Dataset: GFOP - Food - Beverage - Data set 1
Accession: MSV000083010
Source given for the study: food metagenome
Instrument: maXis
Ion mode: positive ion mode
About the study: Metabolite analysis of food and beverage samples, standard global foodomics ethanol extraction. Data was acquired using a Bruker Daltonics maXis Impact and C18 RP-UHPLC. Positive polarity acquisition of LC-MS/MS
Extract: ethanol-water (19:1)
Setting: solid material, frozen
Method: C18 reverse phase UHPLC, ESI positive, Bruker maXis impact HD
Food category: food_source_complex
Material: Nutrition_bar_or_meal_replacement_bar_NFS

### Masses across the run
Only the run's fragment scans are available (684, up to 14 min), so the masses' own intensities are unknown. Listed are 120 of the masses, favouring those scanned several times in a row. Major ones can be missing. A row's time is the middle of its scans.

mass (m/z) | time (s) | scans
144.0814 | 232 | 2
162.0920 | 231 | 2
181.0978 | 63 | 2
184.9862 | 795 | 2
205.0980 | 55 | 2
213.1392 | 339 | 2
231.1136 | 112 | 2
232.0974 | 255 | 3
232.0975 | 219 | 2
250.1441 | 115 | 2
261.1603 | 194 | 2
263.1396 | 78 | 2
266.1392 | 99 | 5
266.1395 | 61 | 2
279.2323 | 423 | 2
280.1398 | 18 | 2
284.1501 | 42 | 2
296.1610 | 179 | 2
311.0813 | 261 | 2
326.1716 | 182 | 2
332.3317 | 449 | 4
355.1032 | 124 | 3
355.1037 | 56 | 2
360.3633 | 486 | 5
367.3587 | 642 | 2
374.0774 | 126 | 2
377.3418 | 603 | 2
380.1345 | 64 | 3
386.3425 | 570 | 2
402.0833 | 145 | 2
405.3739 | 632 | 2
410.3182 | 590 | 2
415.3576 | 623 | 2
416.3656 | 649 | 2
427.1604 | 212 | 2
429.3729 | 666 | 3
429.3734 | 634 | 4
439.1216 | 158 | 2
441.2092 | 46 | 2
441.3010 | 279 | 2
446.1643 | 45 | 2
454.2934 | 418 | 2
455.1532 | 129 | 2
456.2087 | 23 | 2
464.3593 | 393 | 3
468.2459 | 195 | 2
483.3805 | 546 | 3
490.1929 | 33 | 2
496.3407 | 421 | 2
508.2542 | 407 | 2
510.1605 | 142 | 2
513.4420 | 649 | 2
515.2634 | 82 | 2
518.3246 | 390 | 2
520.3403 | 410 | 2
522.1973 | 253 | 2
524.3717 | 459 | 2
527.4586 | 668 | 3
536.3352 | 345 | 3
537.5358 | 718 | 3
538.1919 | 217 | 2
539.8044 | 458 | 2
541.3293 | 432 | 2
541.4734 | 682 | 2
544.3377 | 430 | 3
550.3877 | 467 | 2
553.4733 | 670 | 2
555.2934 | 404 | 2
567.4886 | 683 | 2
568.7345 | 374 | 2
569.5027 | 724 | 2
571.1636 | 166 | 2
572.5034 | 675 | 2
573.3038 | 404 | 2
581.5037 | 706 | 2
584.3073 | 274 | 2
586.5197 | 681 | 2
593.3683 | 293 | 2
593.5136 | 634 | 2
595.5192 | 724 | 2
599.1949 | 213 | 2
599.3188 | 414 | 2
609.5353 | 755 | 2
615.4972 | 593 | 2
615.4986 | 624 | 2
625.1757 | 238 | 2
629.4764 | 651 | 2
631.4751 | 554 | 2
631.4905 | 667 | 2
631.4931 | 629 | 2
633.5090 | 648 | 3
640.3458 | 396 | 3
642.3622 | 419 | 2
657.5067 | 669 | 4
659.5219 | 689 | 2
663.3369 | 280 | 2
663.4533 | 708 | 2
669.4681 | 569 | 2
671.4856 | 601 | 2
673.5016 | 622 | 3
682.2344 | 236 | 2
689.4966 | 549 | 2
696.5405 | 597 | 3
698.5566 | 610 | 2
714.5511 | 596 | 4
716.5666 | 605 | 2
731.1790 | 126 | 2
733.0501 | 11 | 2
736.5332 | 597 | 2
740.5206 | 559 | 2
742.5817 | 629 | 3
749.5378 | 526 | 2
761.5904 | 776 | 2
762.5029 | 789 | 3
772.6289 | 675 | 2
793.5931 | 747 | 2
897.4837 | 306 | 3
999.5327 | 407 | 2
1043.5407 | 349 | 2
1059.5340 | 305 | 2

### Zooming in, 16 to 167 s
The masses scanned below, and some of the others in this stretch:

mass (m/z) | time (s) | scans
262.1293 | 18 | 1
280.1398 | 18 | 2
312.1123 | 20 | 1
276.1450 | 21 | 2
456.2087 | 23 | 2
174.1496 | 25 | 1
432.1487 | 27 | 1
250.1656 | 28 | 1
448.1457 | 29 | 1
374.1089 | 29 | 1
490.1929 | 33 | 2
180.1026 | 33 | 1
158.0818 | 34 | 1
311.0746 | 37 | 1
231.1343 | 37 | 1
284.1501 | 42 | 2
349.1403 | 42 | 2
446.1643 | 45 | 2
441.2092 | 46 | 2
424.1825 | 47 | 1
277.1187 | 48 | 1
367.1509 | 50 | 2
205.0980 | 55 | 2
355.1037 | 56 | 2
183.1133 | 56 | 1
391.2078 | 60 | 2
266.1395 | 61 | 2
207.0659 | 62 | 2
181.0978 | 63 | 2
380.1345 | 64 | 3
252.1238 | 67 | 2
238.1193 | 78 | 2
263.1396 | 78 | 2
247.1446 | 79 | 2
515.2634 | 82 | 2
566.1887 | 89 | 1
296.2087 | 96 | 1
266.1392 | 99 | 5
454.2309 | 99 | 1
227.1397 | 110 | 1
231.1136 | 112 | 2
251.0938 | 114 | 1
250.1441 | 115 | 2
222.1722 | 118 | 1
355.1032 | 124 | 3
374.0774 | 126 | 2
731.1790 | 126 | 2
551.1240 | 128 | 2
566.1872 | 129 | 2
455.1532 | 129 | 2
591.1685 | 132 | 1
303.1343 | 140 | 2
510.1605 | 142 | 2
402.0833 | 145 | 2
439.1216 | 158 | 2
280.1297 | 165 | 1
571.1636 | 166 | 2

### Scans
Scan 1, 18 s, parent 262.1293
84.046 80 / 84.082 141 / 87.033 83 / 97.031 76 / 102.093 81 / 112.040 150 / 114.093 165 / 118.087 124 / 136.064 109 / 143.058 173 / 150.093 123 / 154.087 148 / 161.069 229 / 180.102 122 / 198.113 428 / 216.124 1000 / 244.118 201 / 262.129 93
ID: Ion formula C11H20NO6+; adduct and structure open. Class: Carboxylic acids and derivatives.
Peak assignments: m/z 262.129 precursor | m/z 216.124 C10H18NO4+ | m/z 198.113 C10H16NO3+ | m/z 180.102 C10H14NO2+ | m/z 154.087 C8H12NO2+ | m/z 150.093 C9H12NO+ | m/z 118.087 C5H12NO2+ | m/z 114.093 C6H12NO+ | m/z 112.040 C5H6NO2+ | m/z 102.093 C5H12NO+ | m/z 84.082 C5H10N+ | m/z 84.046 C4H6NO+

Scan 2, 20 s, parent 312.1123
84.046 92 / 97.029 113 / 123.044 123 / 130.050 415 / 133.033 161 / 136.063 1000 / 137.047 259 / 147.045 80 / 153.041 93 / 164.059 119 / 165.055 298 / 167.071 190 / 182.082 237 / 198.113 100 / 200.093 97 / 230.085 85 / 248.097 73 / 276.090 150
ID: Low-mass fragments fit 130.050 C5H8NO3+, 123.044 C7H7O2+, 97.029 C5H5O2+.

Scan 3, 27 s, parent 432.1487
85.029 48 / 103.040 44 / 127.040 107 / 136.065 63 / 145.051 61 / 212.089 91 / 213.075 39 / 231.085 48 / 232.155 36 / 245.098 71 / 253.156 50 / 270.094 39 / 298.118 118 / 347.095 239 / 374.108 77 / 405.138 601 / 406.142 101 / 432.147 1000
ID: Best ion formula, uncertain: C16H27NNaO11+. Class: Organooxygen compounds.
Peak assignments: m/z 432.147 precursor | m/z 405.138 C15H26NaO11+ | m/z 374.108 C13H21NNaO10+ | m/z 347.095 C12H20NaO10+ | m/z 232.155 C11H22NO4+ | m/z 231.085 C8H16NaO6+ | m/z 213.075 C8H14NaO5+ | m/z 145.051 C7H8NNaO+• | m/z 127.040 C6H7O3+ | m/z 103.040 C4H7O3+ | m/z 85.029 C4H5O2+
Possible structures for C16H27NO11 [M+Na]+ (probability): 19% Linustatin, CC(C)(C#N)OC1OC(COC2OC(CO)C(O)C(O)C2O)C(O)C(O)C1O | 81% not listed

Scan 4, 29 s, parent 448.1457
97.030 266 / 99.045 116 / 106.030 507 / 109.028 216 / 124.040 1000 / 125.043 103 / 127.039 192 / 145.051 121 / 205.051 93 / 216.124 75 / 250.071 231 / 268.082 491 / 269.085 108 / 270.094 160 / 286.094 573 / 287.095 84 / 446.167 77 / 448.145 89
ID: Ion C18H26NO12+, likely [M+H]+ of C18H25NO12; structure open.
Peak assignments: m/z 448.145 precursor | m/z 286.094 C12H16NO7+ | m/z 268.082 C12H14NO6+ | m/z 250.071 C12H12NO5+ | m/z 216.124 C10H18NO4+ | m/z 205.051 C11H9O4+ | m/z 145.051 C6H9O4+ | m/z 127.039 C6H7O3+ | m/z 124.040 C6H6NO2+ | m/z 109.028 C6H5O2+ | m/z 106.030 C6H4NO+ | m/z 99.045 C5H7O2+
Possible structures for C18H25NO12 [M+H]+ (probability): 16% O=C(OCC1OC(OC2(CO)OC(CO)C(O)C2O)C(O)C(O)C1O)c1cccnc1 (in silico) | 5% O=C(OCC1OC(OC2OC(CO)C(O)C(O)C2O)C(O)C(O)C1O)c1cccnc1 (in silico) | 79% not listed

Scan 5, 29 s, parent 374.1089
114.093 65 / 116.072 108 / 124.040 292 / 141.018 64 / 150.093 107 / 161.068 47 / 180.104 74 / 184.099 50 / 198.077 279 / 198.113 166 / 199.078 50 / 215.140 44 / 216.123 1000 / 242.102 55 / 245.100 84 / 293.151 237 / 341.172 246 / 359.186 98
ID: Ion C15H20NO10+, likely [M+H]+ of C15H19NO10; structure open.

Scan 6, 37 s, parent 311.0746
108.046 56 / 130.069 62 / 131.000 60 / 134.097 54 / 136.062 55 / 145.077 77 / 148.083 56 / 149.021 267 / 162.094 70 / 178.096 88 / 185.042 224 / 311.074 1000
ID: [M+Na]+ of C12H16O8; a weak lead is Cc1occc(=O)c1OC1OC(CO)C(O)C(O)C1O or something close to it.

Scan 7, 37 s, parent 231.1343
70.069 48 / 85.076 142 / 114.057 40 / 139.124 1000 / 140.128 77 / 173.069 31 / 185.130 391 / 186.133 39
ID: [M+H]+ of C10H18N2O4; best candidate, uncertain: CC(C)C(NN1CCCC1C(=O)O)C(=O)O. Class: Carboxylic acids and derivatives.
Peak assignments: m/z 185.130 C9H17N2O2+ | m/z 139.124 C8H15N2+ | m/z 85.076 C4H9N2+
Possible structures for C10H18N2O4 [M+H]+ (probability): 70% CC(C)C(NN1CCCC1C(=O)O)C(=O)O | 6% 2-(1-carboxybutyldiazenyl)pentanoic acid, CCCC(N=NC(CCC)C(=O)O)C(=O)O | 24% not listed

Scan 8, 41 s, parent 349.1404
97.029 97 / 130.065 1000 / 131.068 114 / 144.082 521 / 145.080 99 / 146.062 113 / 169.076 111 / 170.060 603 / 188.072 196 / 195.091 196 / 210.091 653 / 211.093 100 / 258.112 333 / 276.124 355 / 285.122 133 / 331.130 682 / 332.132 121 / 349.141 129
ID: Ion C17H21N2O6+, likely [M+H]+ of C17H20N2O6; structure open.
Peak assignments: m/z 349.141 precursor | m/z 331.130 C17H19N2O5+ | m/z 285.122 C13H19NO6+• | m/z 276.124 C15H18NO4+ | m/z 210.091 C14H12NO+ | m/z 188.072 C11H10NO2+ | m/z 170.060 C11H8NO+ | m/z 169.076 C11H9N2+ | m/z 144.082 C10H10N+ | m/z 130.065 C9H8N+ | m/z 97.029 C5H5O2+
Possible structures for C17H20N2O6 [M+H]+ (probability): 12% O=CC(O)C(O)CC(O)C1NC(C(=O)O)Cc2c1[nH]c1ccccc21 (in silico) | 88% not listed

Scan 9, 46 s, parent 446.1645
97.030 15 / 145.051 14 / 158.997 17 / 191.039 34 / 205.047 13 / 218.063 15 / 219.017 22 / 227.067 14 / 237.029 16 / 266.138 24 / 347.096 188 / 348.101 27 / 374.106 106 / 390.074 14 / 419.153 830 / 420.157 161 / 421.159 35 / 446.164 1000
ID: Ion C17H29NNaO11+, likely [M+Na]+ of C17H29NO11; structure open. Class: Organooxygen compounds.
Peak assignments: m/z 446.164 precursor | m/z 419.153 C16H28NaO11+ | m/z 374.106 C13H21NNaO10+ | m/z 347.096 C12H20NaO10+
Possible structures for C17H29NO11 [M+Na]+ (probability): 36% Neolinustatin, CCC(C)(C#N)OC1OC(COC2OC(CO)C(O)C(O)C2O)C(O)C(O)C1O | 7% CCC(C)(C#N)OC1OC(C(O)C2OC(CO)C(O)C(O)C2O)C(O)C(O)C1O | 57% not listed

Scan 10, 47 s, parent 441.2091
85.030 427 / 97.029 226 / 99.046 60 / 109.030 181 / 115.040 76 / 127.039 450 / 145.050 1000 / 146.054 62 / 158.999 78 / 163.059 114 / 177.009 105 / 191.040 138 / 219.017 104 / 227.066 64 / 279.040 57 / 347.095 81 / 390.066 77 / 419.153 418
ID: Comes out with scan 9, and the two masses fit one molecule, C17H29NO11, as [M+Na]+ there and [M+NH4]+ here. So this ion is probably C17H33N2O11+.
Peak assignments: m/z 227.066 C9H11N2O5+ | m/z 145.050 C6H9O4+ | m/z 127.039 C6H7O3+ | m/z 115.040 C5H7O3+ | m/z 109.030 C6H5O2+ | m/z 97.029 C5H5O2+
Possible structures for C17H29NO11 [M+NH4]+ (probability): 11% Neolinustatin, CCC(C)(C#N)OC1OC(COC2OC(CO)C(O)C(O)C2O)C(O)C(O)C1O | 89% not listed

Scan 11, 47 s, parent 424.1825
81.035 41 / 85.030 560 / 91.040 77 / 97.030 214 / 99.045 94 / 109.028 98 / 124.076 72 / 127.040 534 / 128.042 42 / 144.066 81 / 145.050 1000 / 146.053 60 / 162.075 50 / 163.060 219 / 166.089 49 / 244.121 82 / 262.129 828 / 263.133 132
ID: Appears at about the same time as scan 9, and the two masses fit one molecule, C17H29NO11, as [M+Na]+ there and [M+H]+ here. That would make the ion C17H30NO11+.
Peak assignments: m/z 262.129 C11H20NO6+ | m/z 163.060 C6H11O5+ | m/z 145.050 C6H9O4+ | m/z 144.066 C6H10NO3+ | m/z 127.040 C6H7O3+ | m/z 124.076 C7H10NO+ | m/z 99.045 C5H7O2+ | m/z 91.040 C3H7O3+
Possible structures for C17H29NO11 [M+H]+ (probability): 11% Neolinustatin, CCC(C)(C#N)OC1OC(COC2OC(CO)C(O)C(O)C2O)C(O)C(O)C1O | 89% not listed

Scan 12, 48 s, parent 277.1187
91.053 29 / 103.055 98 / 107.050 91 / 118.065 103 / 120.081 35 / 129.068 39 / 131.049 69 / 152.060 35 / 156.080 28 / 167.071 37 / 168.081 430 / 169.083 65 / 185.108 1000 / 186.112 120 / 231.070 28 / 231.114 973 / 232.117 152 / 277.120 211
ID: Ion C14H17N2O4+, likely [M+H]+ of C14H16N2O4; structure open. Class: Carboxylic acids and derivatives.
Peak assignments: m/z 277.120 precursor | m/z 231.114 C13H15N2O2+ | m/z 185.108 C12H13N2+ | m/z 168.081 C12H10N+ | m/z 131.049 C9H7O+ | m/z 118.065 C8H8N+ | m/z 107.050 C7H7O+ | m/z 103.055 C8H7+
Possible structures for C14H16N2O4 [M+H]+ (probability): 16% N#CCCC(NC(Cc1ccccc1)C(=O)O)C(=O)O (in silico) | 84% not listed

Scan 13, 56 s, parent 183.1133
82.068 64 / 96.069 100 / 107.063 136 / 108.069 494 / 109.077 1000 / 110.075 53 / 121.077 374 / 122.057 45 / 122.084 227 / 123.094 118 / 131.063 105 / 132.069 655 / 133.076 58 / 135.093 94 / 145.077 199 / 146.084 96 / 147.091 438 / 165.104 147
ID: Ion C9H15N2O2+, likely [M+H]+ of C9H14N2O2; structure open. Class: Diazines.
Peak assignments: m/z 165.104 C9H13N2O+ | m/z 135.093 C8H11N2+ | m/z 133.076 C8H9N2+ | m/z 132.069 C8H8N2+• | m/z 122.084 C7H10N2+• | m/z 121.077 C7H9N2+ | m/z 109.077 C6H9N2+ | m/z 108.069 C6H8N2+•

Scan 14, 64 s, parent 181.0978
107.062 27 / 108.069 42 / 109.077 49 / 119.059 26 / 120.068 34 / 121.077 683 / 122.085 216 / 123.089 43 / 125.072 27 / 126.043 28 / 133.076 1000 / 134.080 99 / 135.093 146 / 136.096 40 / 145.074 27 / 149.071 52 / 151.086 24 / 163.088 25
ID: Ion formula C9H13N2O2+; adduct and structure open.
Peak assignments: m/z 149.071 C8H9N2O+ | m/z 135.093 C8H11N2+ | m/z 133.076 C8H9N2+ | m/z 122.085 C7H10N2+• | m/z 121.077 C7H9N2+ | m/z 109.077 C6H9N2+

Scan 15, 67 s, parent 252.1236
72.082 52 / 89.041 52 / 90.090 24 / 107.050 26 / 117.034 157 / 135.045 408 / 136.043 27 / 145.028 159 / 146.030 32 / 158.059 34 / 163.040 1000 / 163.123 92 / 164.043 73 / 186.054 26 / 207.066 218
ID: Ion formula C13H18NO4+; adduct and structure open. Class: Cinnamic acids and derivatives.
Peak assignments: m/z 207.066 C11H11O4+ | m/z 163.040 C9H7O3+ | m/z 135.045 C8H7O2+ | m/z 117.034 C8H5O+

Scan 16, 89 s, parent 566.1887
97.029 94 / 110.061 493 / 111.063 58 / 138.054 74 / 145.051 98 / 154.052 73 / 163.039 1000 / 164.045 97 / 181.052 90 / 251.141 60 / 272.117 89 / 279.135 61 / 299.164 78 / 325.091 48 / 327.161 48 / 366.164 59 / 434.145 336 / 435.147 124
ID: Low-mass fragments fit 145.051 C7H5N4+, 110.061 C6H8NO+, 97.029 C5H5O2+. Formula candidates: C23H34N3NaO10P+, score 0.11.

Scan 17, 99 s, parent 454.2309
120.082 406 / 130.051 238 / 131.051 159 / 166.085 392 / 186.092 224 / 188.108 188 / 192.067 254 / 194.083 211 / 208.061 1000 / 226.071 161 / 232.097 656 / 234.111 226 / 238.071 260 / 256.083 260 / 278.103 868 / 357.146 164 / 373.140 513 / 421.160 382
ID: Low-mass fragments fit 130.051 C5H8NO3+.

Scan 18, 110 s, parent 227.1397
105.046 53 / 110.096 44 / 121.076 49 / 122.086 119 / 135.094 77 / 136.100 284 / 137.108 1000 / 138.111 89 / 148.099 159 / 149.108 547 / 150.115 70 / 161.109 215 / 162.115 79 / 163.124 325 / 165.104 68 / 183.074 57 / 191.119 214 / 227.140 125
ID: Ion C11H19N2O3+, likely [M+H]+ of C11H18N2O3; structure open. Class: Diazines.
Peak assignments: m/z 227.140 precursor | m/z 191.119 C11H15N2O+ | m/z 163.124 C10H15N2+ | m/z 149.108 C9H13N2+ | m/z 137.108 C8H13N2+ | m/z 136.100 C8H12N2+• | m/z 121.076 C7H9N2+ | m/z 110.096 C7H12N+ | m/z 105.046 C6H5N2+

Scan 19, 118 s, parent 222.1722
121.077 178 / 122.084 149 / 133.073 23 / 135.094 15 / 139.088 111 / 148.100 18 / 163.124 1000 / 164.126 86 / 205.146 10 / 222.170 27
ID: Ion C11H20N5+, likely [M+H]+ of C11H19N5; structure open. Class: Diazines.
Peak assignments: m/z 222.170 precursor | m/z 163.124 C10H15N2+ | m/z 122.084 C7H10N2+• | m/z 121.077 C7H9N2+

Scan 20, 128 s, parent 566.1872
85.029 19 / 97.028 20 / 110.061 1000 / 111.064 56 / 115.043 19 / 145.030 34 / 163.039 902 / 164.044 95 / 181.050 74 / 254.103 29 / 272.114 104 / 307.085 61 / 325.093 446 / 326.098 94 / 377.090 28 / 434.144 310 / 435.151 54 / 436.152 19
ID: Ion formula C26H32NO13+; adduct and structure open.
Peak assignments: m/z 435.151 C18H27O12+ | m/z 434.144 C18H26O12+• | m/z 325.093 C15H17O8+ | m/z 272.114 C12H18NO6+ | m/z 181.050 C9H9O4+ | m/z 163.039 C9H7O3+ | m/z 110.061 C6H8NO+

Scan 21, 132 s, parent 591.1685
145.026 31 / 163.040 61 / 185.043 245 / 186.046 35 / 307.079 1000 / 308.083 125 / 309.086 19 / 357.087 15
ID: Ion formula C26H32NaO14+; adduct and structure open.
Peak assignments: m/z 307.079 C13H16NaO7+ | m/z 185.043 C6H10NaO5+ | m/z 163.040 C9H7O3+

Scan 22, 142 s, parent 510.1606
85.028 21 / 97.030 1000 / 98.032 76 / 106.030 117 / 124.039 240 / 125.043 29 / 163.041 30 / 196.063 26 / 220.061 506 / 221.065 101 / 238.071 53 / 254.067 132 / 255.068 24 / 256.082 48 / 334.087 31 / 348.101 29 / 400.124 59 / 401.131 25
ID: Ion C23H28NO12+, likely [M+H]+ of C23H27NO12; structure open. Class: Organooxygen compounds.
Peak assignments: m/z 400.124 C17H22NO10+ | m/z 256.082 C11H14NO6+ | m/z 254.067 C11H12NO6+ | m/z 238.071 C11H12NO5+ | m/z 220.061 C11H10NO4+ | m/z 124.039 C6H6NO2+ | m/z 106.030 C6H4NO+ | m/z 97.030 C5H5O2+
Possible structures for C23H27NO12 [M+H]+ (probability): 22% O=C(OCC1(O)COC(OC2C(Oc3ccc(O)cc3)OC(CO)C(O)C2O)C1O)c1cccnc1 (in silico) | 78% not listed

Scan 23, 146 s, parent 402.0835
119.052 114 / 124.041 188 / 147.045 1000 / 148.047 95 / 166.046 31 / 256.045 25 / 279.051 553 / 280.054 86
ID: Ion formula C19H16NO9+; adduct and structure open. Class: Carboxylic acids and derivatives.
Peak assignments: m/z 279.051 C13H11O7+ | m/z 147.045 C9H7O2+

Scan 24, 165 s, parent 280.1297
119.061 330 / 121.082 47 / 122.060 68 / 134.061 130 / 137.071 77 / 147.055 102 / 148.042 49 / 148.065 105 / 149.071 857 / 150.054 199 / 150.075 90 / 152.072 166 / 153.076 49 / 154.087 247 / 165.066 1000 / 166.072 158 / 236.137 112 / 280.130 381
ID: Ion formula C13H18N3O4+; adduct and structure open.
Peak assignments: m/z 280.130 precursor | m/z 165.066 C8H9N2O2+ | m/z 154.087 C8H12NO2+ | m/z 149.071 C8H9N2O+ | m/z 148.065 C8H8N2O+• | m/z 147.055 C8H7N2O+ | m/z 137.071 C7H9N2O+ | m/z 134.061 C8H8NO+ | m/z 122.060 C7H8NO+ | m/z 119.061 C7H7N2+
Possible structures for C13H17N3O4 [M+H]+ (probability): 12% Cc1ncc(CO)c(C=NN2CCCC2C(=O)O)c1O (in silico) | 88% not listed

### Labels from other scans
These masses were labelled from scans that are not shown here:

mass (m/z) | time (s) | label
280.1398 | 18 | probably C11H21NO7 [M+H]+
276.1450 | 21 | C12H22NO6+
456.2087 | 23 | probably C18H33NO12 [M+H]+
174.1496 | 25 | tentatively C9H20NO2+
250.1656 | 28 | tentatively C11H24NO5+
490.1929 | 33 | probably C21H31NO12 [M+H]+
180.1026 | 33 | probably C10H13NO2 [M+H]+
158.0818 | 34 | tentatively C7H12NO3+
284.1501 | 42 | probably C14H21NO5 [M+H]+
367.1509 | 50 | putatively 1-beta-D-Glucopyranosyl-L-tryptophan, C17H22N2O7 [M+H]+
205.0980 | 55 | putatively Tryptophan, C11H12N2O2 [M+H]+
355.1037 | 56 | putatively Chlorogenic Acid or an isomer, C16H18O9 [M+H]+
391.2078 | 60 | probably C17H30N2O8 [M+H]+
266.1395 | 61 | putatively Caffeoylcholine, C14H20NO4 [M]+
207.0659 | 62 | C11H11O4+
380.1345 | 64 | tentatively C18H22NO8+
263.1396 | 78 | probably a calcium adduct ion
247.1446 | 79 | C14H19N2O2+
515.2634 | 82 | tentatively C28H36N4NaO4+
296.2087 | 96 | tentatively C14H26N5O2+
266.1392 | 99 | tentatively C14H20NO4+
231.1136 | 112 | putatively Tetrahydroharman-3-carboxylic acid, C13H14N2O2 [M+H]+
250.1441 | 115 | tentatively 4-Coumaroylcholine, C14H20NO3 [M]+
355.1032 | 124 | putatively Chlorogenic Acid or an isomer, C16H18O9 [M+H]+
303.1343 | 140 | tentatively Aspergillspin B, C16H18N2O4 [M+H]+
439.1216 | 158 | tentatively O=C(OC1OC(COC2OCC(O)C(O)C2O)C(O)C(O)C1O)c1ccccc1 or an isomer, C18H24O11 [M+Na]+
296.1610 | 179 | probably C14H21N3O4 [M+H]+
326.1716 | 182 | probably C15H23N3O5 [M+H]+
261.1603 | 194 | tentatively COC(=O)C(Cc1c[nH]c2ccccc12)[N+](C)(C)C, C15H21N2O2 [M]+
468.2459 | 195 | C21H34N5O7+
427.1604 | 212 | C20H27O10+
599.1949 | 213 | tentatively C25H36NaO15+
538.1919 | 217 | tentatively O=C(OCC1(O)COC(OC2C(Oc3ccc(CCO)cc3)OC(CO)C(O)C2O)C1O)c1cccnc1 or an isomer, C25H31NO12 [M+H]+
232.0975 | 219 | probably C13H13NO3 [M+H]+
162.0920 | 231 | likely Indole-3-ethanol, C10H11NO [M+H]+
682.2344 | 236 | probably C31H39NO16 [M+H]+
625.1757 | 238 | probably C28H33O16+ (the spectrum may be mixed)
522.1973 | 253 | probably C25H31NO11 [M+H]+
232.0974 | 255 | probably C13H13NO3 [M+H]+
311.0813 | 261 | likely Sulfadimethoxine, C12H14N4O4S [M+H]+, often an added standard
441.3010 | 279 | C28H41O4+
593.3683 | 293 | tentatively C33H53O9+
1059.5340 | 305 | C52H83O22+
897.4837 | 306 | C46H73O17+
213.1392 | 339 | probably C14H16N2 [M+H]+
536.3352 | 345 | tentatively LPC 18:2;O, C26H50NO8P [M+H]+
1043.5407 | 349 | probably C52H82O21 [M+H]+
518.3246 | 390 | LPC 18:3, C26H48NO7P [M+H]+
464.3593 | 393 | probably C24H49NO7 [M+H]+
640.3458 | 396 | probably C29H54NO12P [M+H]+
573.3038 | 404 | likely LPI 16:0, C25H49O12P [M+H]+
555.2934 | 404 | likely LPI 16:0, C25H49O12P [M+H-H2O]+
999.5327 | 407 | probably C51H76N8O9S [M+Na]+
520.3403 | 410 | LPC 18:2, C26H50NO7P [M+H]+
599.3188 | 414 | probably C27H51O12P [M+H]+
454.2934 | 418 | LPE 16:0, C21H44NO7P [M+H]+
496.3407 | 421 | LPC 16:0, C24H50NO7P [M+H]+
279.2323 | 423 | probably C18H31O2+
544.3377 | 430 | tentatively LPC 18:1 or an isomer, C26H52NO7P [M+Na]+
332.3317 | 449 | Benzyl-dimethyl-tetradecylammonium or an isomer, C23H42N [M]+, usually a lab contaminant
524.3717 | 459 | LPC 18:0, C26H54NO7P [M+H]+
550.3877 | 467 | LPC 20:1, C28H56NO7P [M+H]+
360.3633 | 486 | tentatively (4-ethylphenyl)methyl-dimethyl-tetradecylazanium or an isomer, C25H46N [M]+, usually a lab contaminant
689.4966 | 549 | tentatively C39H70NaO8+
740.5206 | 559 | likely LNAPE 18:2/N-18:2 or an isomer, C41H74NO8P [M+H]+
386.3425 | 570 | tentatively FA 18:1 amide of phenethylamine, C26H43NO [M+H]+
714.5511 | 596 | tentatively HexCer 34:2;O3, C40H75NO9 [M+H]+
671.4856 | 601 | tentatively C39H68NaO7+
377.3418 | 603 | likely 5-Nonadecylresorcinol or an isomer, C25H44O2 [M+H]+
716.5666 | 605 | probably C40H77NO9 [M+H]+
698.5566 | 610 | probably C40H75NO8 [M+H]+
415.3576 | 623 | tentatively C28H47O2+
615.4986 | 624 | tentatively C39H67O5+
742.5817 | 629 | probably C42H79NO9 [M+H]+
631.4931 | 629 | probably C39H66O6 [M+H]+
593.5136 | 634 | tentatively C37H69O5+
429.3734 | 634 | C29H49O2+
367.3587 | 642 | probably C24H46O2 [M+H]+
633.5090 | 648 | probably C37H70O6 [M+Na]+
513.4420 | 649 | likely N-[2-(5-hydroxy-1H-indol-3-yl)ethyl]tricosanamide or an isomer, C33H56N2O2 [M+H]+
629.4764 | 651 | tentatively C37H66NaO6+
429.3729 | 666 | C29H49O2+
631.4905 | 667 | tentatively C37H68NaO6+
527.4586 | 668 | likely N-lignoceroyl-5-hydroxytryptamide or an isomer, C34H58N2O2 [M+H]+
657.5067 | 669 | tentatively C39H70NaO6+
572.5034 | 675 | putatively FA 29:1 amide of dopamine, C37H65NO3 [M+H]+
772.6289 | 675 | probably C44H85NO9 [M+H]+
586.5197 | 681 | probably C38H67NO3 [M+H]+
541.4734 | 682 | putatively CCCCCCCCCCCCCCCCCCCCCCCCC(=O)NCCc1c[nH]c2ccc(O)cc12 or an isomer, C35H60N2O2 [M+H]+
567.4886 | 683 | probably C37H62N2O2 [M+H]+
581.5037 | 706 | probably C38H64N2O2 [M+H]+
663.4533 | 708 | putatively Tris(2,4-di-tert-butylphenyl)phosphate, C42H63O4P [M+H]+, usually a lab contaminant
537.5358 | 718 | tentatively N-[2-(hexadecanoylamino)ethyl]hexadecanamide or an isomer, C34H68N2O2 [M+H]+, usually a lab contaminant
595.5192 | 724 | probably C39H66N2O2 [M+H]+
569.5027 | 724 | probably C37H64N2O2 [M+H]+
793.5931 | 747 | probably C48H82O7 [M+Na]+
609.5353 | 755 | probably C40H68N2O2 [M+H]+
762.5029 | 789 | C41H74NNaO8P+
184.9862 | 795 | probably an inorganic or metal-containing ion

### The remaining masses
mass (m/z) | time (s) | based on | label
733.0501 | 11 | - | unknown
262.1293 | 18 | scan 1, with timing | probably [M+H-H2O]+ of the molecule that gives 280.1398 (C11H21NO7)
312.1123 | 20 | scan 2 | unknown
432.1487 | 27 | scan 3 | tentatively C16H27NNaO11+
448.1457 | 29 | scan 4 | probably C18H25NO12 [M+H]+
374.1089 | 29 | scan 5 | probably C15H19NO10 [M+H]+
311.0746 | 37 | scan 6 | tentatively Cc1occc(=O)c1OC1OC(CO)C(O)C(O)C1O or an isomer, C12H16O8 [M+Na]+
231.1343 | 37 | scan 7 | tentatively CC(C)C(NN1CCCC1C(=O)O)C(=O)O, C10H18N2O4 [M+H]+
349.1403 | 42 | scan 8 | probably C17H20N2O6 [M+H]+
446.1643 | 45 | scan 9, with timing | probably [M+Na]+ of the molecule that gives 424.1825 (C17H29NO11)
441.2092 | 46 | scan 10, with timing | probably [M+NH4]+ of the molecule that gives 424.1825 (C17H29NO11)
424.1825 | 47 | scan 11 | probably C17H29NO11 [M+H]+
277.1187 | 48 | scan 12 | probably C14H16N2O4 [M+H]+
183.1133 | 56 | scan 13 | probably C9H14N2O2 [M+H]+
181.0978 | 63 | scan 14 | C9H13N2O2+
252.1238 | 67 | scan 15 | C13H18NO4+
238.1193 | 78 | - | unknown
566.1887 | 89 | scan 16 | unknown
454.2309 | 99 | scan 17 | unknown
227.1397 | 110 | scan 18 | probably C11H18N2O3 [M+H]+
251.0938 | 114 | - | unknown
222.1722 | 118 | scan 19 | probably C11H19N5 [M+H]+
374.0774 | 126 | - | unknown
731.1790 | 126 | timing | probably [2M+Na]+ of the molecule that gives 355.1032 (putatively Chlorogenic Acid or an isomer)
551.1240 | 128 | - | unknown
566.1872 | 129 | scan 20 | C26H32NO13+
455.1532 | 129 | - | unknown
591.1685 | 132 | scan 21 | C26H32NaO14+
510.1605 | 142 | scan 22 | probably C23H27NO12 [M+H]+
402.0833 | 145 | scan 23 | C19H16NO9+
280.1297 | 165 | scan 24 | C13H18N3O4+
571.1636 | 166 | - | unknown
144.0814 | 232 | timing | probably [M+H-H2O]+ of the molecule that gives 162.0920 (likely Indole-3-ethanol)
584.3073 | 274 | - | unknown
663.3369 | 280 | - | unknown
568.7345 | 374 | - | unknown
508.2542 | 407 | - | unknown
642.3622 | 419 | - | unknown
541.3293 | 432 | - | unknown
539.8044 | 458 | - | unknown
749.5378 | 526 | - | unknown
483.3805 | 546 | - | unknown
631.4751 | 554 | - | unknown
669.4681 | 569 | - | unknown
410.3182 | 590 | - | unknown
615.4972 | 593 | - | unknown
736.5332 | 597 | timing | probably [M+Na]+ of the molecule that gives 714.5511 (tentatively HexCer 34:2;O3)
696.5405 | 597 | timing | probably [M+H-H2O]+ of the molecule that gives 714.5511 (tentatively HexCer 34:2;O3)
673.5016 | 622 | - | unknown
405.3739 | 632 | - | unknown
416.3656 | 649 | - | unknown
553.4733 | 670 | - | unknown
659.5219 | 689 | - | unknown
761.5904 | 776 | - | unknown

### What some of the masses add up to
- At 18 s, 2 masses probably come from one molecule, C11H21NO7: 280.1398 [M+H]+ and 262.1293 [M+H-H2O]+.
- At 47 s, 3 masses probably come from one molecule, C17H29NO11: 424.1825 [M+H]+, 446.1643 [M+Na]+ and 441.2092 [M+NH4]+.
- At 124 s, 2 masses probably come from one molecule, putatively Chlorogenic Acid or an isomer (C16H18O9): 355.1032 [M+H]+ and 731.1790 [2M+Na]+.
- At 231 s, 2 masses probably come from one molecule, likely Indole-3-ethanol (C10H11NO): 162.0920 [M+H]+ and 144.0814 [M+H-H2O]+.
- At 596 s, 3 masses probably come from one molecule, tentatively HexCer 34:2;O3 (C40H75NO9): 714.5511 [M+H]+, 736.5332 [M+Na]+ and 696.5405 [M+H-H2O]+.